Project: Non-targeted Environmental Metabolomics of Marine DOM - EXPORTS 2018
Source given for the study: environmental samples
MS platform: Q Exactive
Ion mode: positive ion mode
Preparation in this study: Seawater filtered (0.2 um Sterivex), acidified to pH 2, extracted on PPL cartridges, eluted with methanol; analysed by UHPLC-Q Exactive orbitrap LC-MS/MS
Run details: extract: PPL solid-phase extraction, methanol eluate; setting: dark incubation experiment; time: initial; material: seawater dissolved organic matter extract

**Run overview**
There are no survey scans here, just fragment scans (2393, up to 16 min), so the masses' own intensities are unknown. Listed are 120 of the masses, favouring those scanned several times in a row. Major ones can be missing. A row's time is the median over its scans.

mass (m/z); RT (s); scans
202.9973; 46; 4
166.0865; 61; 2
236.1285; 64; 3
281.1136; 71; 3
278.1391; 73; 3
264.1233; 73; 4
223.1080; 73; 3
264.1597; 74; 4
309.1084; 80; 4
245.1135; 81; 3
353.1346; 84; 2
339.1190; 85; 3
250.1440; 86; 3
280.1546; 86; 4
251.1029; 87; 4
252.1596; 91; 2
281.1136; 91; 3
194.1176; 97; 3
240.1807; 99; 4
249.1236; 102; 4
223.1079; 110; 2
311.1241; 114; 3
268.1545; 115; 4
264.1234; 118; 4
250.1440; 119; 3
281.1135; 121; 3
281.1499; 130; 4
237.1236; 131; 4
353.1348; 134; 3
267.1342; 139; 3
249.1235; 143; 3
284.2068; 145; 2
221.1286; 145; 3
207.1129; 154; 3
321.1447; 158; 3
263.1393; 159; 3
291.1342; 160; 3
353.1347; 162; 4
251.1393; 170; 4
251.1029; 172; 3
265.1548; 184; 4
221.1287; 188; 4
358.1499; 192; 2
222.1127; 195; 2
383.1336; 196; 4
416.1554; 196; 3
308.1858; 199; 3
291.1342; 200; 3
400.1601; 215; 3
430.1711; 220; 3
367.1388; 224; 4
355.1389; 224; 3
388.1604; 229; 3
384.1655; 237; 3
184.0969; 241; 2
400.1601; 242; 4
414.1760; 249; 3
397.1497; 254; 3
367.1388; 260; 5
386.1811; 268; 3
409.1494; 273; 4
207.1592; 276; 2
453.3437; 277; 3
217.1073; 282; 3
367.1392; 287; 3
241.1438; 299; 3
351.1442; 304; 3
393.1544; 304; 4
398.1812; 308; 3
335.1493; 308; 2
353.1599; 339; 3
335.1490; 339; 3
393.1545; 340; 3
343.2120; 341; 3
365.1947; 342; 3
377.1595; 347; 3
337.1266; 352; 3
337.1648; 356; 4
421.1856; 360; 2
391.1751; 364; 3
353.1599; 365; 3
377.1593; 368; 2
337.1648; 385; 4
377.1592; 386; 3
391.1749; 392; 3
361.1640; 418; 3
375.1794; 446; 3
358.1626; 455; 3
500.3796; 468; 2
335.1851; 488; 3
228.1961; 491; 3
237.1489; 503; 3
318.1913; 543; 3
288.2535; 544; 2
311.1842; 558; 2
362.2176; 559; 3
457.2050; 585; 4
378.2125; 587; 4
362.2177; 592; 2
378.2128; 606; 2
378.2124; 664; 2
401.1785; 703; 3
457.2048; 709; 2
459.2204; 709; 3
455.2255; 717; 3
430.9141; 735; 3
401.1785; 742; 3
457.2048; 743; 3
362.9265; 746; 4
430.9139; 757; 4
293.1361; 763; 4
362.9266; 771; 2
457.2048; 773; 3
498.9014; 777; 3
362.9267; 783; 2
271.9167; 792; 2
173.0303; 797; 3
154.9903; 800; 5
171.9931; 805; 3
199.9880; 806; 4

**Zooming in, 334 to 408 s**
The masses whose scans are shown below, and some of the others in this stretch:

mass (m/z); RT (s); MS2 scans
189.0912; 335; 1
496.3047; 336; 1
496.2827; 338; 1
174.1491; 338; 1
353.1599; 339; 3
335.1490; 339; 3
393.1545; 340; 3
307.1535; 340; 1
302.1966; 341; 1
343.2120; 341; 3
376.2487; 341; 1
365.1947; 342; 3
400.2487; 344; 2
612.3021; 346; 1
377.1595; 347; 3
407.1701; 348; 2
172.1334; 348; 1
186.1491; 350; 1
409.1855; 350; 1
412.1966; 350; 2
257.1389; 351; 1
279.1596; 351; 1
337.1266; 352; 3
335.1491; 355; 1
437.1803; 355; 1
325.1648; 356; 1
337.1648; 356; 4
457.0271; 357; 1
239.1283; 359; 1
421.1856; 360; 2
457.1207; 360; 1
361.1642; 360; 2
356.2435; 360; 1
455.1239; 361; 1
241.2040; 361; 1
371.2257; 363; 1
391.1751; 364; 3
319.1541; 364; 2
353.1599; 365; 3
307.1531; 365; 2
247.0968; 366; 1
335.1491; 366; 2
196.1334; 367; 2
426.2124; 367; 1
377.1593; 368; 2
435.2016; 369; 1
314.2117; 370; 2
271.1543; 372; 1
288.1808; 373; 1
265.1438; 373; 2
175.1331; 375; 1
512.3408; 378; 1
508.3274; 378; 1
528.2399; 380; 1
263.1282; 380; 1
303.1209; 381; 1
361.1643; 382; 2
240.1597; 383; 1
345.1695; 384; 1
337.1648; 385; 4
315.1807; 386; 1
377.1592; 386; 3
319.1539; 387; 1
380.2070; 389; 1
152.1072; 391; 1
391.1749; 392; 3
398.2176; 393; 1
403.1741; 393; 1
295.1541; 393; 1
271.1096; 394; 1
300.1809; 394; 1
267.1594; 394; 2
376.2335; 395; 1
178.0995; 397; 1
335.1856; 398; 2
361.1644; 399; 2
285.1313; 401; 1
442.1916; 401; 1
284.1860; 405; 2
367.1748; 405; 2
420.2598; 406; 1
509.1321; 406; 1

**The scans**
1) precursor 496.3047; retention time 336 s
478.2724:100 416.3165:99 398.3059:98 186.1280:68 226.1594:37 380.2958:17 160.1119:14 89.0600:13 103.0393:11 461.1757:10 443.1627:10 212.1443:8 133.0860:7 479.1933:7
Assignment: Candidate ion formulas, none certain: C30H42NO5+, score 0.15. Low-mass fragments fit 160.1119 C11H14N+, 133.0860 C6H13O3+, 103.0393 C4H7O3+, 89.0600 C4H9O2+.

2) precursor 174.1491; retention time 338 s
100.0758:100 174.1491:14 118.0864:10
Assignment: Ion C9H20NO2+, likely [M+H]+ of C9H19NO2; structure open. Confidence 0.89.
Peak assignments: 174.1491 = C9H20NO2+ precursor; 118.0864 = C5H12NO2+ (C4H8 lost); 100.0758 = C5H10NO+ (C4H10O lost)

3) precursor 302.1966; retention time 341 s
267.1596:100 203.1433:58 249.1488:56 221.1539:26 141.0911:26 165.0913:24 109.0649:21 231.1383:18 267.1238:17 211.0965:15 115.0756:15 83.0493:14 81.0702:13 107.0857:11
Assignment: Ion C15H28NO5+, likely [M+NH4]+ of C15H24O5; structure open. Confidence 0.94.
Peak assignments: 267.1596 = C15H23O4+ (H2O + NH3 lost); 249.1488 = C15H21O3+ (2 H2O + NH3 lost); 231.1383 = C15H19O2+; 221.1539 = C14H21O2+; 203.1433 = C14H19O+; 165.0913 = C10H13O2+; 141.0911 = C8H13O2+; 115.0756 = C6H11O2+; 109.0649 = C7H9O+; 107.0857 = C8H11+; 83.0493 = C5H7O+; 81.0702 = C6H9+

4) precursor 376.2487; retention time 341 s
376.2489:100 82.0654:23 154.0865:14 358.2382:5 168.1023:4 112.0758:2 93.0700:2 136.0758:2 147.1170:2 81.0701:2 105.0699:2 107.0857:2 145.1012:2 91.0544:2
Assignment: Composition C22H34NO4+; not identified further. Confidence 1.00.
Peak assignments: 376.2489 = C22H34NO4+ precursor; 358.2382 = C22H32NO3+ (H2O lost); 168.1023 = C9H14NO2+; 154.0865 = C8H12NO2+; 147.1170 = C11H15+; 145.1012 = C11H13+; 136.0758 = C8H10NO+; 112.0758 = C6H10NO+; 107.0857 = C8H11+; 105.0699 = C8H9+; 93.0700 = C7H9+; 91.0544 = C7H7+; 82.0654 = C5H8N+; 81.0701 = C6H9+

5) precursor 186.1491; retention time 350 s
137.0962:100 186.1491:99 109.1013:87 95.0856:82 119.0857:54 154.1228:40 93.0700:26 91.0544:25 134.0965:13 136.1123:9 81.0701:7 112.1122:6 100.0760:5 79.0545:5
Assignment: Composition C10H20NO2+; not identified further. Confidence 1.00.
Peak assignments: 186.1491 = C10H20NO2+ precursor; 154.1228 = C9H16NO+ (CH4O lost); 137.0962 = C9H13O+; 136.1123 = C9H14N+; 134.0965 = C9H12N+; 119.0857 = C9H11+; 112.1122 = C7H14N+ (C3H6O2 lost); 109.1013 = C8H13+ (C2H7NO2 lost); 100.0760 = C5H10NO+ (C5H10O lost); 95.0856 = C7H11+ (C3H9NO2 lost); 93.0700 = C7H9+; 91.0544 = C7H7+; 81.0701 = C6H9+; 79.0545 = C6H7+

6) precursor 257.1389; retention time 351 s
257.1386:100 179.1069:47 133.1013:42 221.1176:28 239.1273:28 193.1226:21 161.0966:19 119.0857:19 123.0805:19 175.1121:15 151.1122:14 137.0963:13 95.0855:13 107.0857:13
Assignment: Ion C13H21O5+, likely [M+H]+ of C13H20O5; structure open. Confidence 0.93.
Peak assignments: 257.1386 = C13H21O5+ precursor; 239.1273 = C13H19O4+ (H2O lost); 221.1176 = C13H17O3+ (2 H2O lost); 193.1226 = C12H17O2+ (CH2O2 + H2O lost); 179.1069 = C11H15O2+ (C2H6O3 lost); 175.1121 = C12H15O+; 161.0966 = C11H13O+; 151.1122 = C10H15O+; 137.0963 = C9H13O+; 133.1013 = C10H13+; 119.0857 = C9H11+; 107.0857 = C8H11+; 95.0855 = C7H11+

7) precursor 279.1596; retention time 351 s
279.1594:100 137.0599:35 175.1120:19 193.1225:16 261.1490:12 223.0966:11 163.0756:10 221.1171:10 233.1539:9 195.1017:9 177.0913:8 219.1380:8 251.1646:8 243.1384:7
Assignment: Composition C16H23O4+; not identified further. Confidence 1.00.
Peak assignments: 279.1594 = C16H23O4+ precursor; 261.1490 = C16H21O3+ (H2O lost); 251.1646 = C15H23O3+ (CO lost); 243.1384 = C16H19O2+ (2 H2O lost); 233.1539 = C15H21O2+ (CH2O2 lost); 223.0966 = C12H15O4+ (C4H8 lost); 221.1171 = C13H17O3+ (C3H6O lost); 219.1380 = C14H19O2+ (C2H4O2 lost); 195.1017 = C11H15O3+ (C5H8O lost); 193.1225 = C12H17O2+ (C4H6O2 lost); 177.0913 = C11H13O2+; 175.1120 = C12H15O+; 163.0756 = C10H11O2+; 137.0599 = C8H9O2+

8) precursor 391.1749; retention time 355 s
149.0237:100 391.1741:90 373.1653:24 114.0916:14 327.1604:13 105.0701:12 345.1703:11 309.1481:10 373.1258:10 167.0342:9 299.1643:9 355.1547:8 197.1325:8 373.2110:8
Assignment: Composition C21H27O7+; not identified further. Confidence 0.99.
Peak assignments: 391.1741 = C21H27O7+ precursor; 373.1653 = C21H25O6+ (H2O lost); 355.1547 = C21H23O5+ (2 H2O lost); 345.1703 = C20H25O5+ (CH2O2 lost); 309.1481 = C20H21O3+; 299.1643 = C19H23O3+ (C2H4O4 lost); 197.1325 = C15H17+; 167.0342 = C8H7O4+; 149.0237 = C8H5O3+; 105.0701 = C8H9+

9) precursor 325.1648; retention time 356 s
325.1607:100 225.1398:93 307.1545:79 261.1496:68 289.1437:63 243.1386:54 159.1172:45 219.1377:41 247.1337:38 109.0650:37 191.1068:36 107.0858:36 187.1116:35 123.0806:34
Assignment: Ion C17H25O6+, likely [M+H]+ of C17H24O6; structure open. Confidence 0.82.
Peak assignments: 307.1545 = C17H23O5+ (H2O lost); 289.1437 = C17H21O4+ (2 H2O lost); 261.1496 = C16H21O3+ (CH2O2 + H2O lost); 247.1337 = C15H19O3+ (C2H6O3 lost); 243.1386 = C16H19O2+; 219.1377 = C14H19O2+; 191.1068 = C12H15O2+; 187.1116 = C13H15O+; 159.1172 = C12H15+; 109.0650 = C7H9O+; 107.0858 = C8H11+

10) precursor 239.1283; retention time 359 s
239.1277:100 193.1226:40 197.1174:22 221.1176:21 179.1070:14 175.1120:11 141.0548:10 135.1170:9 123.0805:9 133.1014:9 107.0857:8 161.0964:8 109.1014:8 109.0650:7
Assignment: Level 3: related to the [M+H-H2O]+ ion of artemisinin, CC1CCC2C(C)C(=O)OC3OC4(C)CCC1C32OO4, with -C2H2 (-26.0157 Da). That gives C13H19O4+. The link is tentative.
Peak assignments: 239.1277 = C13H19O4+ precursor; 221.1176 = C13H17O3+ (H2O lost); 193.1226 = C12H17O2+ (CH2O2 lost); 179.1070 = C11H15O2+ (C2H4O2 lost); 175.1120 = C12H15O+ (CH2O2 + H2O lost); 161.0964 = C11H13O+ (C2H6O3 lost); 133.1014 = C10H13+; 109.0650 = C7H9O+; 107.0857 = C8H11+

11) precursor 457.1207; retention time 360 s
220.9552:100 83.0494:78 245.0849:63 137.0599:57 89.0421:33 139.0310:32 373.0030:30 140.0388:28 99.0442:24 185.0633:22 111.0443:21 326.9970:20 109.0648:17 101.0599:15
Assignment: Candidate ion formulas, none certain: C17H31O8P2S+, score 0.16. Low-mass fragments fit 137.0599 C8H9O2+, 111.0443 C6H7O2+, 109.0648 C7H9O+, 101.0599 C5H9O2+, 99.0442 C5H7O2+, 83.0494 C5H7O+.

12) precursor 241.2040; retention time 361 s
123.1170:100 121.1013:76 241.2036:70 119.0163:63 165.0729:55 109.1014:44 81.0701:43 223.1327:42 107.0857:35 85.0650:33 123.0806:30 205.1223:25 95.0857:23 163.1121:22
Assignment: No confident match or formula.

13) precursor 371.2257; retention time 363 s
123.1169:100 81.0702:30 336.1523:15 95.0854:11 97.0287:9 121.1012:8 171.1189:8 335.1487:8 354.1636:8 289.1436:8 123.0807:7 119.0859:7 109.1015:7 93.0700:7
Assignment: Best ion formula, uncertain: C20H35O4S+. Confidence 0.56.
Peak assignments: 123.1169 = C9H15+; 121.1012 = C9H13+; 119.0859 = C9H11+; 109.1015 = C8H13+; 97.0287 = C5H5O2+; 95.0854 = C7H11+; 93.0700 = C7H9+; 81.0702 = C6H9+

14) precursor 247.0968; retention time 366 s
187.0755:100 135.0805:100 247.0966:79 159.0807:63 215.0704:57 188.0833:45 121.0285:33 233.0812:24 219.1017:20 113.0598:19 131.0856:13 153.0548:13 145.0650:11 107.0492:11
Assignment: Composition C14H15O4+; not identified further. Confidence 1.00.
Peak assignments: 247.0966 = C14H15O4+ precursor; 233.0812 = C13H13O4+ (CH2 lost); 219.1017 = C13H15O3+ (CO lost); 215.0704 = C13H11O3+ (CH4O lost); 188.0833 = C12H12O2+•; 187.0755 = C12H11O2+ (C2H4O2 lost); 159.0807 = C11H11O+ (C3H4O3 lost); 153.0548 = C8H9O3+ (C6H6O lost); 145.0650 = C10H9O+; 135.0805 = C9H11O+; 131.0856 = C10H11+; 121.0285 = C7H5O2+; 113.0598 = C6H9O2+; 107.0492 = C7H7O+

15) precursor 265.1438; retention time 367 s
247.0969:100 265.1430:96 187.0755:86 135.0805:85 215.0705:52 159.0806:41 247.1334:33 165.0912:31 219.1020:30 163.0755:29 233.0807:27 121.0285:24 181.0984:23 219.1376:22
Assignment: Ion C15H21O4+, likely [M+H]+ of C15H20O4; structure open. Confidence 0.85.
Peak assignments: 265.1430 = C15H21O4+ precursor; 247.1334 = C15H19O3+ (H2O lost); 219.1376 = C14H19O2+ (CH2O2 lost); 219.1020 = C13H15O3+ (C2H6O lost); 187.0755 = C12H11O2+; 165.0912 = C10H13O2+; 163.0755 = C10H11O2+; 159.0806 = C11H11O+; 135.0805 = C9H11O+; 121.0285 = C7H5O2+

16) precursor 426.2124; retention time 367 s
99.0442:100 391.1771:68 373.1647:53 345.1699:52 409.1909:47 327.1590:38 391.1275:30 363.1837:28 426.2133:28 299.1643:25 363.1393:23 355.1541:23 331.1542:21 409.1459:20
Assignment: Ion C21H32NO8+, likely [M+NH4]+ of C21H28O8; structure open. Confidence 0.94.
Peak assignments: 426.2133 = C21H32NO8+ precursor; 373.1647 = C21H25O6+ (2 H2O + NH3 lost); 355.1541 = C21H23O5+; 345.1699 = C20H25O5+; 331.1542 = C19H23O5+; 327.1590 = C20H23O4+; 299.1643 = C19H23O3+; 99.0442 = C5H7O2+

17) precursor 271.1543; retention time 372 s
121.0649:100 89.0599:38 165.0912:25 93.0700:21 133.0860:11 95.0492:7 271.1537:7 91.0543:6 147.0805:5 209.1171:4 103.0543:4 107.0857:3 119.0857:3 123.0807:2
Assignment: Likely 2-[2-[2-(2-phenoxyethoxy)ethoxy]ethoxy]ethanol, OCCOCCOCCOCCOc1ccccc1 (C14H22O5, [M+H]+). Confidence 0.76. Likely class: Phenol ethers.
Chance of each structure for C14H22O5 [M+H]+: 2-[2-[2-(2-phenoxyethoxy)ethoxy]ethoxy]ethanol, OCCOCCOCCOCCOc1ccccc1 (0.76); none of these (0.24)
Peak assignments: 271.1537 = C14H23O5+ precursor; 209.1171 = C12H17O3+ (piece *CCOCCOCCOc1ccccc1); 165.0912 = C10H13O2+ (piece *CCOCCOc1ccccc1); 147.0805 = C10H11O+; 133.0860 = C6H13O3+ (piece *CCOCCOCCO); 121.0649 = C8H9O+ (piece *CCOc1ccccc1); 95.0492 = C6H7O+ (piece *Oc1ccccc1); 93.0700 = C7H9+; 91.0543 = C7H7+; 89.0599 = C4H9O2+ (piece *CCOCCO)

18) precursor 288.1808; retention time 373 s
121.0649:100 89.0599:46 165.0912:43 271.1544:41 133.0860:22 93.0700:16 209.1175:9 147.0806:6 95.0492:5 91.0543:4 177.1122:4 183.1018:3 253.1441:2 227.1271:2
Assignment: Elutes with scan 17, and the two masses fit one molecule, C14H22O5, as [M+H]+ there and [M+NH4]+ here. The ion is then C14H26NO5+.
Peak assignments: 271.1544 = C14H23O5+ (NH3 lost); 209.1175 = C12H17O3+; 147.0806 = C10H11O+; 133.0860 = C6H13O3+; 121.0649 = C8H9O+; 95.0492 = C6H7O+; 93.0700 = C7H9+; 91.0543 = C7H7+; 89.0599 = C4H9O2+

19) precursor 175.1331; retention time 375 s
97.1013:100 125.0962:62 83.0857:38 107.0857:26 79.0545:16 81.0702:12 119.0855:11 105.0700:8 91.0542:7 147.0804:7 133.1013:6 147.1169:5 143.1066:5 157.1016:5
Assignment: Composition C9H19O3+; not identified further. Confidence 1.00.
Peak assignments: 143.1066 = C8H15O2+ (CH4O lost); 125.0962 = C8H13O+; 107.0857 = C8H11+; 105.0700 = C8H9+; 97.1013 = C7H13+ (C2H6O3 lost); 91.0542 = C7H7+; 83.0857 = C6H11+ (C3H8O3 lost); 81.0702 = C6H9+; 79.0545 = C6H7+

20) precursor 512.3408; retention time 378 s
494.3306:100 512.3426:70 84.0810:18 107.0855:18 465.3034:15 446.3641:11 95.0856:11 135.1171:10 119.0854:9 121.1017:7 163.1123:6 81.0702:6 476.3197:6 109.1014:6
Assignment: Best ion formula, uncertain: C28H50NO5S+. Confidence 0.88.
Peak assignments: 512.3426 = C28H50NO5S+ precursor; 494.3306 = C28H48NO4S+ (H2O lost); 476.3197 = C28H46NO3S+ (2 H2O lost); 465.3034 = C27H45O4S+ (CH5NO lost); 446.3641 = C28H48NO3+ (H2O2S lost); 163.1123 = C11H15O+; 135.1171 = C10H15+; 121.1017 = C9H13+; 119.0854 = C9H11+; 109.1014 = C8H13+; 107.0855 = C8H11+; 95.0856 = C7H11+; 84.0810 = C5H10N+; 81.0702 = C6H9+

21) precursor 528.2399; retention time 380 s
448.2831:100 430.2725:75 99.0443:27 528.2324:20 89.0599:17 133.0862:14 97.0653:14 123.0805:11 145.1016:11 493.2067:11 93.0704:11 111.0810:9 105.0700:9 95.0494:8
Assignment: Candidate ion formulas, none certain: C27H39NNaO6S+, score 0.09. Neutral losses: SO3 to 448.2831. Low-mass fragments fit 145.1016 C11H13+, 133.0862 C6H13O3+, 111.0810 C7H11O+, 105.0700 C8H9+, 99.0443 C5H7O2+, 97.0653 C6H9O+, 95.0494 C6H7O+, 93.0704 C7H9+, 89.0599 C4H9O2+. Possible markers: 89.0599 (polyethylene glycol unit).

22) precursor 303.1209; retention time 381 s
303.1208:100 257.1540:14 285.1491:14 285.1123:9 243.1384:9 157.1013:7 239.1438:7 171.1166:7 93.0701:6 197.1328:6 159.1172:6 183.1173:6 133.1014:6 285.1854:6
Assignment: Ion C15H20NaO5+, likely [M+Na]+ of C15H20O5; structure open. Confidence 0.92.
Peak assignments: 303.1208 = C15H20NaO5+ precursor; 183.1173 = C14H15+; 171.1166 = C13H15+; 159.1172 = C12H15+; 157.1013 = C12H13+; 133.1014 = C10H13+; 93.0701 = C7H9+

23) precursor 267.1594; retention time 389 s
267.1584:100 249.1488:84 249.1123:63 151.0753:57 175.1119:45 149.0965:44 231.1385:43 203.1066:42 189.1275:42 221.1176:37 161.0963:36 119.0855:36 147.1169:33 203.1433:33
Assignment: Ion C15H23O4+, likely [M+H]+ of C15H22O4; structure open. Confidence 0.72.
Peak assignments: 267.1584 = C15H23O4+ precursor; 249.1488 = C15H21O3+ (H2O lost); 231.1385 = C15H19O2+ (2 H2O lost); 221.1176 = C13H17O3+ (C2H6O lost); 203.1433 = C14H19O+ (CH2O2 + H2O lost); 203.1066 = C13H15O2+; 189.1275 = C13H17O+ (C2H6O3 lost); 175.1119 = C12H15O+ (C3H8O3 lost); 161.0963 = C11H13O+; 151.0753 = C9H11O2+; 149.0965 = C10H13O+; 147.1169 = C11H15+; 119.0855 = C9H11+

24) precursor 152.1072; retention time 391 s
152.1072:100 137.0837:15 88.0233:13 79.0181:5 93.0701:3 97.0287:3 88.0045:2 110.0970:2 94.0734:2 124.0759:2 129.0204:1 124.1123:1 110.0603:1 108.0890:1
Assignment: Ion C9H14NO+, likely [M+H]+ of C9H13NO; structure open. Confidence 0.86.
Peak assignments: 152.1072 = C9H14NO+ precursor; 137.0837 = C8H11NO+•; 124.1123 = C8H14N+ (CO lost); 124.0759 = C7H10NO+ (C2H4 lost); 110.0970 = C7H12N+ (C2H2O lost); 110.0603 = C6H8NO+ (C3H6 lost); 93.0701 = C7H9+ (C2H5NO lost); 79.0181 = C5H3O+ (C4H11N lost)

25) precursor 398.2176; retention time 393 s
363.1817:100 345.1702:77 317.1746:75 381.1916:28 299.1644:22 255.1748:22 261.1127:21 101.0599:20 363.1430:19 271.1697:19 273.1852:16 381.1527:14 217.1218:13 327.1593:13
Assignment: Ion C20H32NO7+, likely [M+NH4]+ of C20H28O7; structure open. Confidence 0.99.
Peak assignments: 381.1916 = C20H29O7+ (NH3 lost); 345.1702 = C20H25O5+ (2 H2O + NH3 lost); 327.1593 = C20H23O4+; 317.1746 = C19H25O4+; 299.1644 = C19H23O3+; 273.1852 = C18H25O2+; 271.1697 = C18H23O2+; 255.1748 = C18H23O+; 217.1218 = C14H17O2+; 101.0599 = C5H9O2+

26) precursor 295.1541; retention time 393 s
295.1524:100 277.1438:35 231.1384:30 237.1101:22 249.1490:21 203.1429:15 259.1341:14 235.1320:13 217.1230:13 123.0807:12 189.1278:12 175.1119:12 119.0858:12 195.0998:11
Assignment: Neutral losses: H2O to 277.1438, 2 H2O to 259.1341, CH2O2 to 249.1490, CH2O2 + H2O to 231.1384. Low-mass fragments fit 119.0858 C9H11+.

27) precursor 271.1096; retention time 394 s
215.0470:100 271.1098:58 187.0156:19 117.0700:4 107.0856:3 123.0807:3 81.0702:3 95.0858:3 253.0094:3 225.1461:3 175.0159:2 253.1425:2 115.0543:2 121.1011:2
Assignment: Ion C13H20O4P+, likely [M+H]+ of C13H19O4P; structure open. Confidence 0.86.
Peak assignments: 271.1098 = C13H20O4P+ precursor; 215.0470 = C9H12O4P+ (C4H8 lost); 187.0156 = C7H8O4P+ (C6H12 lost); 117.0700 = C9H9+

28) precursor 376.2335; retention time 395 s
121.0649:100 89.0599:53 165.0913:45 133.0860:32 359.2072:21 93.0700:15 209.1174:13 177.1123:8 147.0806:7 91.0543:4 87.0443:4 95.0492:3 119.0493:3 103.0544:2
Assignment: Likely OCCOCCOCCOCCOCCOCCOc1ccccc1 (C18H30O7, [M+NH4]+). Confidence 0.78. Likely class: Phenol ethers.
Chance of each structure for C18H30O7 [M+NH4]+: OCCOCCOCCOCCOCCOCCOc1ccccc1 (0.78); none of these (0.22)
Peak assignments: 359.2072 = C18H31O7+ (NH3 lost); 177.1123 = C8H17O4+ (piece *CCOCCOCCOCCO); 165.0913 = C10H13O2+ (piece *CCOCCOc1ccccc1); 147.0806 = C10H11O+; 133.0860 = C6H13O3+ (piece *CCOCCOCCO); 121.0649 = C8H9O+ (piece *CCOc1ccccc1); 93.0700 = C7H9+; 91.0543 = C7H7+; 89.0599 = C4H9O2+ (piece *CCOCCO)

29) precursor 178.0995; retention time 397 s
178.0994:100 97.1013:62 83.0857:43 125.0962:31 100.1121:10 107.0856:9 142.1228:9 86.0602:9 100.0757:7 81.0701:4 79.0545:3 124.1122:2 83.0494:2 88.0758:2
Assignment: Tentatively 8-chlorooctanamide, NC(=O)CCCCCCCCl (C8H16ClNO, [M+H]+). Confidence 0.64. Likely class: Fatty Acyls.
Chance of each structure for C8H16ClNO [M+H]+: 8-chlorooctanamide, NC(=O)CCCCCCCCl (0.64); none of these (0.36)
Peak assignments: 178.0994 = C8H17ClNO+ precursor; 142.1228 = C8H16NO+ (HCl lost); 100.1121 = C6H14N+ (C2H3ClO lost); 100.0757 = C5H10NO+ (C3H7Cl lost); 97.1013 = C7H13+ (CH4ClNO lost); 86.0602 = C4H8NO+ (C4H9Cl lost); 83.0857 = C6H11+ (C2H6ClNO lost); 81.0701 = C6H9+; 79.0545 = C6H7+

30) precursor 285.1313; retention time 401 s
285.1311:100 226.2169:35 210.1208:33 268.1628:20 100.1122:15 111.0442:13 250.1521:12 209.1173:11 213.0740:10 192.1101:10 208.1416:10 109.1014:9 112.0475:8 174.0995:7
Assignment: Best ion formula, uncertain: C12H22NaO6+. Another ion of the same compound would help confirm this.

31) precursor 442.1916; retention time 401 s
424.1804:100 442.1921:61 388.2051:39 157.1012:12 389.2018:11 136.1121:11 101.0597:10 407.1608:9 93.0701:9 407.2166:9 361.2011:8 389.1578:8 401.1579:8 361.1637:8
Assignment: Neutral losses: H2O to 424.1804. Low-mass fragments fit 157.1012 C12H13+, 136.1121 C9H14N+, 101.0597 C5H9O2+, 93.0701 C7H9+.

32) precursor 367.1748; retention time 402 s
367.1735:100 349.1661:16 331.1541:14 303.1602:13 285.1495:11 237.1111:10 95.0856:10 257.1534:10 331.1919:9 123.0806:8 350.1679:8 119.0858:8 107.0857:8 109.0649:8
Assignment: Best ion formula, uncertain: C19H27O7+. Confidence 0.81.
Peak assignments: 367.1735 = C19H27O7+ precursor; 331.1541 = C19H23O5+ (2 H2O lost); 303.1602 = C18H23O4+ (CH2O2 + H2O lost); 285.1495 = C18H21O3+; 257.1534 = C17H21O2+; 119.0858 = C9H11+; 109.0649 = C7H9O+; 107.0857 = C8H11+; 95.0856 = C7H11+

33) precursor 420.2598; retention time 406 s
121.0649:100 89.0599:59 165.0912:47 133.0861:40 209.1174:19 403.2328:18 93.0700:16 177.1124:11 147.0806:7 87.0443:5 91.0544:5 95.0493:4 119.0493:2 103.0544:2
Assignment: Likely OCCOCCOCCOCCOCCOCCOCCOc1ccccc1 (C20H34O8, [M+NH4]+). Confidence 0.78. Likely class: Phenol ethers.
Chance of each structure for C20H34O8 [M+NH4]+: OCCOCCOCCOCCOCCOCCOCCOc1ccccc1 (0.78); none of these (0.22)
Peak assignments: 403.2328 = C20H35O8+ (NH3 lost); 209.1174 = C12H17O3+ (piece *CCOCCOCCOc1ccccc1); 177.1124 = C8H17O4+ (piece *CCOCCOCCOCCO); 165.0912 = C10H13O2+ (piece *CCOCCOc1ccccc1); 147.0806 = C10H11O+; 133.0861 = C6H13O3+ (piece *CCOCCOCCO); 121.0649 = C8H9O+ (piece *CCOc1ccccc1); 95.0493 = C6H7O+ (piece *Oc1ccccc1); 93.0700 = C7H9+; 91.0544 = C7H7+; 89.0599 = C4H9O2+ (piece *CCOCCO); 87.0443 = C4H7O2+

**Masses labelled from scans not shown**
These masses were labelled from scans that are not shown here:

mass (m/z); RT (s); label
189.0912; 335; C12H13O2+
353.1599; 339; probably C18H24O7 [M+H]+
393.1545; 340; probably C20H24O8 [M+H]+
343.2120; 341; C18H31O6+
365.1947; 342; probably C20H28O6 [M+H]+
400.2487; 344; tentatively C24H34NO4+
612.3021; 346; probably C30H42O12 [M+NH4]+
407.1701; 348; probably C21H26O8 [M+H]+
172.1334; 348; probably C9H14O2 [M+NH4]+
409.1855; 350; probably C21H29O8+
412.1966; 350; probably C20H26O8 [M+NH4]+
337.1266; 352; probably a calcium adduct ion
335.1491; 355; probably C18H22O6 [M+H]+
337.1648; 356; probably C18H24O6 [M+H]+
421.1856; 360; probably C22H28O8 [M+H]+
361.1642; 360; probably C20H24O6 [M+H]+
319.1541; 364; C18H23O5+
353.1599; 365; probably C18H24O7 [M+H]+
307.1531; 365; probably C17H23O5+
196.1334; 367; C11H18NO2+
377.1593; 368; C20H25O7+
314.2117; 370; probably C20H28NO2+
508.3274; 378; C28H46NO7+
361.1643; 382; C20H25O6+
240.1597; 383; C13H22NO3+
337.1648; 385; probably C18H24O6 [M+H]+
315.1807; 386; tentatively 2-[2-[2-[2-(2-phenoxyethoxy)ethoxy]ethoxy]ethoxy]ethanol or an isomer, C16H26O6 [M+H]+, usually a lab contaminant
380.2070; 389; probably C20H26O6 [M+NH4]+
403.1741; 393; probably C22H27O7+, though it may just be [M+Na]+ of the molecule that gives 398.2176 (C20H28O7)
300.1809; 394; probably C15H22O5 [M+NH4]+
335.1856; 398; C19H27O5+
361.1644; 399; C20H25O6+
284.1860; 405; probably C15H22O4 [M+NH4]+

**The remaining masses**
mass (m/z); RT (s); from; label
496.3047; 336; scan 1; unknown
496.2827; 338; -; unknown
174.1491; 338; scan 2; probably C9H19NO2 [M+H]+
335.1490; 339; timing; probably [M+H-H2O]+ of the molecule that gives 353.1599 (C18H24O7)
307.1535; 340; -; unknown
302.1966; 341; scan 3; probably C15H24O5 [M+NH4]+
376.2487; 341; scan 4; C22H34NO4+
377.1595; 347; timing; probably [M+H-H2O]+ of the molecule that gives 412.1966 (C20H26O8)
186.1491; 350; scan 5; C10H20NO2+
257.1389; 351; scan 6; probably C13H20O5 [M+H]+
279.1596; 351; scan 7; C16H23O4+
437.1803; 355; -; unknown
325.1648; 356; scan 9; probably C17H24O6 [M+H]+
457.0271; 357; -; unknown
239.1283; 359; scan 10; C13H19O4+
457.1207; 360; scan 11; unknown
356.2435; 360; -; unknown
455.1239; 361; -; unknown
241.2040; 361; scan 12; unknown
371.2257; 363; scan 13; tentatively C20H35O4S+
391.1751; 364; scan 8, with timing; probably [M+H-H2O]+ of the molecule that gives 426.2124 (C21H28O8)
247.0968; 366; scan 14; C14H15O4+
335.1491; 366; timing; probably [M+H-H2O]+ of the molecule that gives 353.1599 (C18H24O7)
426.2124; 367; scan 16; probably C21H28O8 [M+NH4]+
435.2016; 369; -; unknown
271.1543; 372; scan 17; likely 2-[2-[2-(2-phenoxyethoxy)ethoxy]ethoxy]ethanol, C14H22O5 [M+H]+, usually a lab contaminant
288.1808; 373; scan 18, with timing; probably [M+NH4]+ of the molecule that gives 271.1543 (C14H22O5), usually a lab contaminant
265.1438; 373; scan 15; probably C15H20O4 [M+H]+
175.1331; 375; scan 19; C9H19O3+
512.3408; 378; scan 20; tentatively C28H50NO5S+
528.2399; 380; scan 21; unknown
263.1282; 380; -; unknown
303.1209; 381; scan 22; probably C15H20O5 [M+Na]+
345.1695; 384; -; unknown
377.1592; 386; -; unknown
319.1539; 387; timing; probably [M+H-H2O]+ of the molecule that gives 337.1648 (C18H24O6)
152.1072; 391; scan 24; probably C9H13NO [M+H]+
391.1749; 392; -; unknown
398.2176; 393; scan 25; probably C20H28O7 [M+NH4]+
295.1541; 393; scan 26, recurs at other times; unknown (perhaps background, or a peak's tail)
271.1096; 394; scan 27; probably C13H19O4P [M+H]+
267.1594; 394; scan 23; probably C15H22O4 [M+H]+
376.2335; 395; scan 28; likely OCCOCCOCCOCCOCCOCCOc1ccccc1, C18H30O7 [M+NH4]+, usually a lab contaminant
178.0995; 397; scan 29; tentatively 8-chlorooctanamide, C8H16ClNO [M+H]+
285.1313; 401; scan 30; tentatively C12H22NaO6+
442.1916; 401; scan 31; unknown
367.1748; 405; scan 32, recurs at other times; tentatively C19H27O7+ (perhaps background, or a peak's tail)
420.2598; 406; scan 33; likely OCCOCCOCCOCCOCCOCCOCCOc1ccccc1, C20H34O8 [M+NH4]+, usually a lab contaminant
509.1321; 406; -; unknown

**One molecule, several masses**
- At 339 s, 2 masses probably come from one molecule, C18H24O7: 353.1599 [M+H]+ and 335.1490 [M+H-H2O]+.
- At 350 s, 2 masses probably come from one molecule, C20H26O8: 412.1966 [M+NH4]+ and 377.1595 [M+H-H2O]+.
- At 365 s, 2 masses probably come from one molecule, C18H24O7: 353.1599 [M+H]+ and 335.1491 [M+H-H2O]+.
- At 367 s, 2 masses probably come from one molecule, C21H28O8: 426.2124 [M+NH4]+ and 391.1751 [M+H-H2O]+.
- At 372 s, 2 masses probably come from one molecule, likely 2-[2-[2-(2-phenoxyethoxy)ethoxy]ethoxy]ethanol (C14H22O5), usually a lab contaminant: 271.1543 [M+H]+ and 288.1808 [M+NH4]+.
- At 385 s, 2 masses probably come from one molecule, C18H24O6: 337.1648 [M+H]+ and 319.1539 [M+H-H2O]+.